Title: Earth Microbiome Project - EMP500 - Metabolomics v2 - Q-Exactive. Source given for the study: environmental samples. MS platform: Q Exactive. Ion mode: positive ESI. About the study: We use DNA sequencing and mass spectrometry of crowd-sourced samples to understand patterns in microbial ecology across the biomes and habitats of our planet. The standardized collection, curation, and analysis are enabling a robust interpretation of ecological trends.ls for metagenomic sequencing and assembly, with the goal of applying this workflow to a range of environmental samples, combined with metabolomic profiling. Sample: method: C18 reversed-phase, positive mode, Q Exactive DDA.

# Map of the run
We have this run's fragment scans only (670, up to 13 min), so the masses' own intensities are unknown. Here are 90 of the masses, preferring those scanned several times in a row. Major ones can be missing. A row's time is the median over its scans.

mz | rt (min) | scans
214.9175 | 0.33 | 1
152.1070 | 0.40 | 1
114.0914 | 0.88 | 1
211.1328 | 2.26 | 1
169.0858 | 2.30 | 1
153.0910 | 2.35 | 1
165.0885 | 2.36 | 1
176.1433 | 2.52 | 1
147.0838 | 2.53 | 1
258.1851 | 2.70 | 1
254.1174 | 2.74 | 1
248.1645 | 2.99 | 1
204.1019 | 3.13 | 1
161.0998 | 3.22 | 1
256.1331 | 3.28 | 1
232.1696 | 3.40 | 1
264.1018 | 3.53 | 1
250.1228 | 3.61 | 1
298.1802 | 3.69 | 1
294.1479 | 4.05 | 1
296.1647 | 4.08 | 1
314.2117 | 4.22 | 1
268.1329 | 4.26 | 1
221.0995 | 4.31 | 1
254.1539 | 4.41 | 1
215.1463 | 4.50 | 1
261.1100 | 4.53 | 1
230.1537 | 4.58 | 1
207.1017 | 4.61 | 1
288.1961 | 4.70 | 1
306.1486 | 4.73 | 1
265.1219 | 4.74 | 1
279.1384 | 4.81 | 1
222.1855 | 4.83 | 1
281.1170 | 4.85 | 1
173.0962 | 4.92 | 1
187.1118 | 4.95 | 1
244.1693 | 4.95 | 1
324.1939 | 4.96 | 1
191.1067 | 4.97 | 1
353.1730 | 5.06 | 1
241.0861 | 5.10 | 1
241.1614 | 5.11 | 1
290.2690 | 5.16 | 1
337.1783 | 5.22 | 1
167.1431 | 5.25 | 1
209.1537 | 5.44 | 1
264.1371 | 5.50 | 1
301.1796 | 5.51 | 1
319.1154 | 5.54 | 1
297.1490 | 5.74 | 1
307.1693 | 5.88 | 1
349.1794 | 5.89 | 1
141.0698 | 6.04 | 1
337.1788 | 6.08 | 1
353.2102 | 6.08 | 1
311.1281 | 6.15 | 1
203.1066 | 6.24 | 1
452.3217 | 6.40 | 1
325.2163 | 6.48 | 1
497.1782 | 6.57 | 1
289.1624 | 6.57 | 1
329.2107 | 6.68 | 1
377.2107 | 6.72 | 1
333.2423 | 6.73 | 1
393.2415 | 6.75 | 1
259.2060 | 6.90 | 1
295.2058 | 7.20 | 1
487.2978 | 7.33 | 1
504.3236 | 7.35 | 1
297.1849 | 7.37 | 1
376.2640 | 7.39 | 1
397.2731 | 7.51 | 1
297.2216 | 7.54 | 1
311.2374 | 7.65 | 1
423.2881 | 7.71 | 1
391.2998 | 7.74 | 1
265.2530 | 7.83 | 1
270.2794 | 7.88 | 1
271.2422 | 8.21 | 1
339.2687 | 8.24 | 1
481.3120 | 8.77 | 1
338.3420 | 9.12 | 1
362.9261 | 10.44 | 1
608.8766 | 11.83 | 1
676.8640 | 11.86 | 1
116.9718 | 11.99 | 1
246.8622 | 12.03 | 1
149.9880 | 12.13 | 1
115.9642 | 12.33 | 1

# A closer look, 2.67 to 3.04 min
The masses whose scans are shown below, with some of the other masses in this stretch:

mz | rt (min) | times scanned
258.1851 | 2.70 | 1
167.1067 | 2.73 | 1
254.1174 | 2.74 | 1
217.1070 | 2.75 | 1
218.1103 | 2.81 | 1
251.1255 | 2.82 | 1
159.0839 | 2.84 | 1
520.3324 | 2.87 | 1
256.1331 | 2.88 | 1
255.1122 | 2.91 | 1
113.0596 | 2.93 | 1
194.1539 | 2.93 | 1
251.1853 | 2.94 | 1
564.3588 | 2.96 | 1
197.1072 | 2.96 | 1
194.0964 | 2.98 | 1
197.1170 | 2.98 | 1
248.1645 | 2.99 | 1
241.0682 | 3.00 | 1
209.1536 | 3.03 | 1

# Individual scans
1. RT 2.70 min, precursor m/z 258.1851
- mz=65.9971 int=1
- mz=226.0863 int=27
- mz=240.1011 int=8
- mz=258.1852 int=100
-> Best ion formula, uncertain: C17H24NO+.

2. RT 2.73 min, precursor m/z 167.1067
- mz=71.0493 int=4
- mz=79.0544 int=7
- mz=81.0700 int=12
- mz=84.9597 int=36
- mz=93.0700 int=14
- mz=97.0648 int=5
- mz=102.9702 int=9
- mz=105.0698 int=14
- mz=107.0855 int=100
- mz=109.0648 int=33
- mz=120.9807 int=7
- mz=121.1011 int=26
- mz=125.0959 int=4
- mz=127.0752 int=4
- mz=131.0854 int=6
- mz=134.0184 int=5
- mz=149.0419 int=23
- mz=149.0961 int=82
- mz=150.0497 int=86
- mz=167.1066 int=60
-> The ion is C10H15O2+. (p = 1.00).
Peak assignments:
71.0493: C4H7O+ (C6H8O lost)
79.0544: C6H7+ (C4H8O2 lost)
81.0700: C6H9+ (C4H6O2 lost)
93.0700: C7H9+ (C3H6O2 lost)
97.0648: C6H9O+ (C4H6O lost)
105.0698: C8H9+ (C2H6O2 lost)
107.0855: C8H11+ (C2H4O2 lost)
109.0648: C7H9O+ (C3H6O lost)
121.1011: C9H13+ (CH2O2 lost)
125.0959: C8H13O+ (C2H2O lost)
127.0752: C7H11O2+ (C3H4 lost)
131.0854: C10H11+ (2 H2O lost)
149.0961: C10H13O+ (H2O lost)
167.1066: C10H15O2+ (precursor)

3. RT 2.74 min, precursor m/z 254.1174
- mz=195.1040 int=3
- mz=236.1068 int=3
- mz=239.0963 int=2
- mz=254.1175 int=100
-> Likely formula C16H15NO2 ([M+H]+, ion C16H16NO2+). (p = 0.79).
Possible structures for C16H15NO2 [M+H]+ (probability):
2-(1-methyl-2,3-dihydroindol-5-yl)benzoic acid, CN1CCc2cc(-c3ccccc3C(=O)O)ccc21, p=14%
Oc1cc2c(cc1O)-c1cccc3c1N(CC2)CC3, p=6%
3-[4-(N-methylanilino)phenyl]prop-2-enoic acid, CN(c1ccccc1)c1ccc(C=CC(=O)O)cc1, p=5%
none of these, p=75%
Peak assignments:
195.1040: C14H13N+•
236.1068: C16H14NO+ (H2O lost)
254.1175: C16H16NO2+ (precursor)

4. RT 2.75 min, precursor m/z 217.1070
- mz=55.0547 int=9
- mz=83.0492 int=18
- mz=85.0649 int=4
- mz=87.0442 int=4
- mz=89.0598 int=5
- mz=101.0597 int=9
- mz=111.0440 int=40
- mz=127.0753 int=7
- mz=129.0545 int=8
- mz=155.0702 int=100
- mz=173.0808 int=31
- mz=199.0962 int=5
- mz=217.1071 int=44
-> Likely formula C10H16O5 ([M+H]+, ion C10H17O5+). (p = 0.89).
Peak assignments:
55.0547: C4H7+ (C6H10O5 lost)
83.0492: C5H7O+ (C5H10O4 lost)
85.0649: C5H9O+ (C5H8O4 lost)
87.0442: C4H7O2+ (C6H10O3 lost)
89.0598: C4H9O2+ (C6H8O3 lost)
101.0597: C5H9O2+ (C5H8O3 lost)
111.0440: C6H7O2+ (C4H10O3 lost)
127.0753: C7H11O2+ (C3H6O3 lost)
129.0545: C6H9O3+ (C4H8O2 lost)
155.0702: C8H11O3+ (C2H6O2 lost)
173.0808: C8H13O4+ (C2H4O lost)
199.0962: C10H15O4+ (H2O lost)
217.1071: C10H17O5+ (precursor)

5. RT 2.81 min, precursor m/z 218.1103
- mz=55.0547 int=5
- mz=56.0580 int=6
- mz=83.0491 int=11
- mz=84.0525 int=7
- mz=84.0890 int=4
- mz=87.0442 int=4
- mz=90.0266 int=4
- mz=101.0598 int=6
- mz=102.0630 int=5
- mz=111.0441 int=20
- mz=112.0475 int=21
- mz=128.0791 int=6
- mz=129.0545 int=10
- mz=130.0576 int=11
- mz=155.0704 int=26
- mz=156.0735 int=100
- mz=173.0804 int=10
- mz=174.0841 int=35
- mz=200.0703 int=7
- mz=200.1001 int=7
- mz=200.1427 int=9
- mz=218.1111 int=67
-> The ion is C10H17O5+. The selected precursor is its M+1 isotope peak.

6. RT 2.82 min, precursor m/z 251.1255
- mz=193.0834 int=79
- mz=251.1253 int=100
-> The ion is C12H20NaO4+. (p = 0.98).
Peak assignments:
193.0834: C9H14NaO3+ (C3H6O lost)
251.1253: C12H20NaO4+ (precursor)

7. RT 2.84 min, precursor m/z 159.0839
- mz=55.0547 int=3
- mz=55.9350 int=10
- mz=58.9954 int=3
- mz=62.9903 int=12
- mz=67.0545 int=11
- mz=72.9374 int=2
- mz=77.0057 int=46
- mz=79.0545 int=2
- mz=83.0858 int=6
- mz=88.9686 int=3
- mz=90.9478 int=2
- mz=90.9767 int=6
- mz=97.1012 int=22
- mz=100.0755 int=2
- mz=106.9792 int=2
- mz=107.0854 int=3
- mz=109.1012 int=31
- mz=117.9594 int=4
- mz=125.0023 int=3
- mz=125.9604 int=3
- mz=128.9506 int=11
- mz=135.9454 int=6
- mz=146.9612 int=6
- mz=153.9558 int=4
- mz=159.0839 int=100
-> Likely formula C8H14OS ([M+H]+, ion C8H15OS+). (p = 0.73).
Possible structures for C8H14OS [M+H]+ (probability):
1-oxido-4-propan-2-ylidenethian-1-ium, CC(C)=C1CC[S+]([O-])CC1, p=5%
O=S=CCC1CCCCC1 (in silico), p=5%
none of these, p=90%
Peak assignments:
55.0547: C4H7+ (C4H8OS lost)
58.9954: C2H3S+ (C6H12O lost)
62.9903: CH3OS+ (C7H12 lost)
67.0545: C5H7+ (C3H8OS lost)
77.0057: C2H5OS+ (C6H10 lost)
79.0545: C6H7+
83.0858: C6H11+ (C2H4OS lost)
97.1012: C7H13+ (CH2OS lost)
107.0854: C8H11+
109.1012: C8H13+ (H2OS lost)
159.0839: C8H15OS+ (precursor)

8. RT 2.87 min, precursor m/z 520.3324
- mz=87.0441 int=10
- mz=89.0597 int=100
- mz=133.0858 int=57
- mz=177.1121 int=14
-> [M+NH4]+, C22H46O12, OCCOCCOCCOCCOCCOCCOCCOCCOCCOCCOCCO, undecaethylene glycol [level 2].
Peak assignments:
87.0441: C4H7O2+
89.0597: C4H9O2+ (piece *CCOCCO)
133.0858: C6H13O3+ (piece *CCOCCOCCO)
177.1121: C8H17O4+ (piece *CCOCCOCCOCCO)

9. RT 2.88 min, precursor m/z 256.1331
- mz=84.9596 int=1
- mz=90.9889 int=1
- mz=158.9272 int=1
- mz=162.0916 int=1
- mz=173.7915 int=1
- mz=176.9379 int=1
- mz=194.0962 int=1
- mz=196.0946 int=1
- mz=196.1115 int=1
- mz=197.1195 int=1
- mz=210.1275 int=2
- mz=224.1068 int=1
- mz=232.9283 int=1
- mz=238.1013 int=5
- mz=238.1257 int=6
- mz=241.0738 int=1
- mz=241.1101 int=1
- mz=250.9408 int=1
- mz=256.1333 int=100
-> Likely formula C16H17NO2 ([M+H]+, ion C16H18NO2+).

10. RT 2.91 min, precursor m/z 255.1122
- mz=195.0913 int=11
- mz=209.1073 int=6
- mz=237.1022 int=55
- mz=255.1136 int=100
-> Likely formula C15H14N2O2 ([M+H]+, ion C15H15N2O2+). (p = 0.91).
Possible structures for C15H14N2O2 [M+H]+ (probability):
O=C(O)CCCc1nccc2c1[nH]c1ccccc12 (in silico), p=13%
none of these, p=87%
Peak assignments:
195.0913: C13H11N2+ (C2H4O2 lost)
209.1073: C14H13N2+ (CH2O2 lost)
237.1022: C15H13N2O+ (H2O lost)
255.1136: C15H15N2O2+ (precursor)

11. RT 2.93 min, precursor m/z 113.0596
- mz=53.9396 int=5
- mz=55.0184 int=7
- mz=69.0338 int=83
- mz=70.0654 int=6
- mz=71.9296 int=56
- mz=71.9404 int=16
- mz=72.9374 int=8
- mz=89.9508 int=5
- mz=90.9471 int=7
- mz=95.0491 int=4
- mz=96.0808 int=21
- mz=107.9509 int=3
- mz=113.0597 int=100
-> The ion is C6H9O2+.

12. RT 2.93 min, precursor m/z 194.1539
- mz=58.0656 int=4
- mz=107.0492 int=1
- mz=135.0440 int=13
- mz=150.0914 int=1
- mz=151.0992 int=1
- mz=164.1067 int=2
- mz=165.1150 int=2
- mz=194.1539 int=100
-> Best ion formula, uncertain: C12H20NO+.

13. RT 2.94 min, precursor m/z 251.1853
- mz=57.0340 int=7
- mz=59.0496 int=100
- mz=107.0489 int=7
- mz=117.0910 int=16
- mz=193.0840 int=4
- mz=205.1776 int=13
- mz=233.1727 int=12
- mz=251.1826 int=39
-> [M+H]+ of C12H26O5; best candidate, uncertain: Tetrapropylene glycol, CC(O)COC(C)COC(C)COC(C)CO. (p = 0.51).
Possible structures for C12H26O5 [M+H]+ (probability):
Tetrapropylene glycol, CC(O)COC(C)COC(C)COC(C)CO, p=51%
CC(O)COCC(C)OC(C)COCC(C)O, p=7%
1-[2-[2-(2-hydroxypropoxy)propoxy]propoxy]propan-2-ol, CC(O)COCC(C)OCC(C)OCC(C)O, p=6%
3-[3-[3-(3-hydroxypropoxy)propoxy]propoxy]propan-1-ol, OCCCOCCCOCCCOCCCO, p=4%
none of these, p=32%
Peak assignments:
57.0340: C3H5O+
59.0496: C3H7O+ (C9H20O4 lost)
107.0489: C7H7O+
117.0910: C6H13O2+ (C6H14O3 lost)
251.1826: C12H27O5+ (precursor)

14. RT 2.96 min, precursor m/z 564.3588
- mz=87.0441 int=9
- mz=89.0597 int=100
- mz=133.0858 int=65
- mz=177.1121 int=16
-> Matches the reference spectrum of dodecaethylene glycol. Formula C24H50O13, ion [M+NH4]+, structure OCCOCCOCCOCCOCCOCCOCCOCCOCCOCCOCCOCCO.
Peak assignments:
87.0441: C4H7O2+
89.0597: C4H9O2+ (piece *CCOCCO)
133.0858: C6H13O3+ (piece *CCOCCOCCO)
177.1121: C8H17O4+ (piece *CCOCCOCCOCCO)

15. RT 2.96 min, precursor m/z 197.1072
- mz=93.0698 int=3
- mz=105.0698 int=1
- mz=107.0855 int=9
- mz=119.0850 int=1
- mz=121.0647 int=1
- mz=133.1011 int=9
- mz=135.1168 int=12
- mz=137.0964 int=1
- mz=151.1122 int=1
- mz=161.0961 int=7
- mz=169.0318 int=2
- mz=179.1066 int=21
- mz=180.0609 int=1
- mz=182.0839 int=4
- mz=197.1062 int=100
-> Best ion formula, uncertain: C13H13N2+. This ion alone may not settle the call.

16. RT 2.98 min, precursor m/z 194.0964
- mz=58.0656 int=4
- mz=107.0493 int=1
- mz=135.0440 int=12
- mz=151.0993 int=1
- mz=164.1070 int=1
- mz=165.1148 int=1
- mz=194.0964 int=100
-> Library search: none. Formula: undetermined. Fragments with one fitting formula: 58.0656 C3H8N+.

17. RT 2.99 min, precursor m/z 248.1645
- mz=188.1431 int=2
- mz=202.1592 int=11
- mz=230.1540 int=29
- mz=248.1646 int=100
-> Likely formula C15H21NO2 ([M+H]+, ion C15H22NO2+). (p = 0.72).
Peak assignments:
188.1431: C13H18N+ (C2H4O2 lost)
202.1592: C14H20N+ (CH2O2 lost)
230.1540: C15H20NO+ (H2O lost)
248.1646: C15H22NO2+ (precursor)

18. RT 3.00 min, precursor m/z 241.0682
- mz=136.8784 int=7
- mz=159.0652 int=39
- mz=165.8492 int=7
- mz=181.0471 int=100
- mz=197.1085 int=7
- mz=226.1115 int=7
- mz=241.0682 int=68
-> [M+Na]+ of C9H14O6; best candidate, uncertain: triacetin, CC(=O)OCC(COC(C)=O)OC(C)=O. (p = 0.61).
Possible structures for C9H14O6 [M+Na]+ (probability):
triacetin, CC(=O)OCC(COC(C)=O)OC(C)=O, p=61%
dimethyl 3-acetyloxypentanedioate, COC(=O)CC(CC(=O)OC)OC(C)=O, p=4%
none of these, p=35%
Peak assignments:
159.0652: C7H11O4+ (C2H3NaO2 lost)
181.0471: C7H10NaO4+ (C2H4O2 lost)
241.0682: C9H14NaO6+ (precursor)

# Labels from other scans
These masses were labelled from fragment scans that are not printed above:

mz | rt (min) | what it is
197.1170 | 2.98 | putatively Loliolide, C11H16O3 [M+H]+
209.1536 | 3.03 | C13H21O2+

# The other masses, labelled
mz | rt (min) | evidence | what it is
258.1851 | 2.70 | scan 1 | tentatively C17H24NO+
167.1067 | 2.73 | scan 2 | C10H15O2+
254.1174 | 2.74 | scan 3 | probably C16H15NO2 [M+H]+
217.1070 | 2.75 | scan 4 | probably C10H16O5 [M+H]+
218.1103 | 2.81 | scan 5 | perhaps an isotope peak of C10H17O5+
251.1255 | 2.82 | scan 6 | C12H20NaO4+
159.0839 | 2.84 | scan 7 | probably C8H14OS [M+H]+
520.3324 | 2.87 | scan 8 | putatively undecaethylene glycol, C22H46O12 [M+NH4]+, usually a lab contaminant
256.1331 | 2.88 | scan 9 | probably C16H17NO2 [M+H]+
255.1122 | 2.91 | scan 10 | probably C15H14N2O2 [M+H]+
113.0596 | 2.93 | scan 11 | probably C6H9O2+
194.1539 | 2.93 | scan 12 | tentatively C12H20NO+
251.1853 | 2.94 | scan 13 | tentatively Tetrapropylene glycol, C12H26O5 [M+H]+, usually a lab contaminant
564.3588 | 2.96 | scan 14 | putatively dodecaethylene glycol, C24H50O13 [M+NH4]+, usually a lab contaminant
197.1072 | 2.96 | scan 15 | tentatively C13H13N2+
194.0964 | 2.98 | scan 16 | no label
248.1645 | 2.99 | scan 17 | probably C15H21NO2 [M+H]+
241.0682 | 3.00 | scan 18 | tentatively triacetin, C9H14O6 [M+Na]+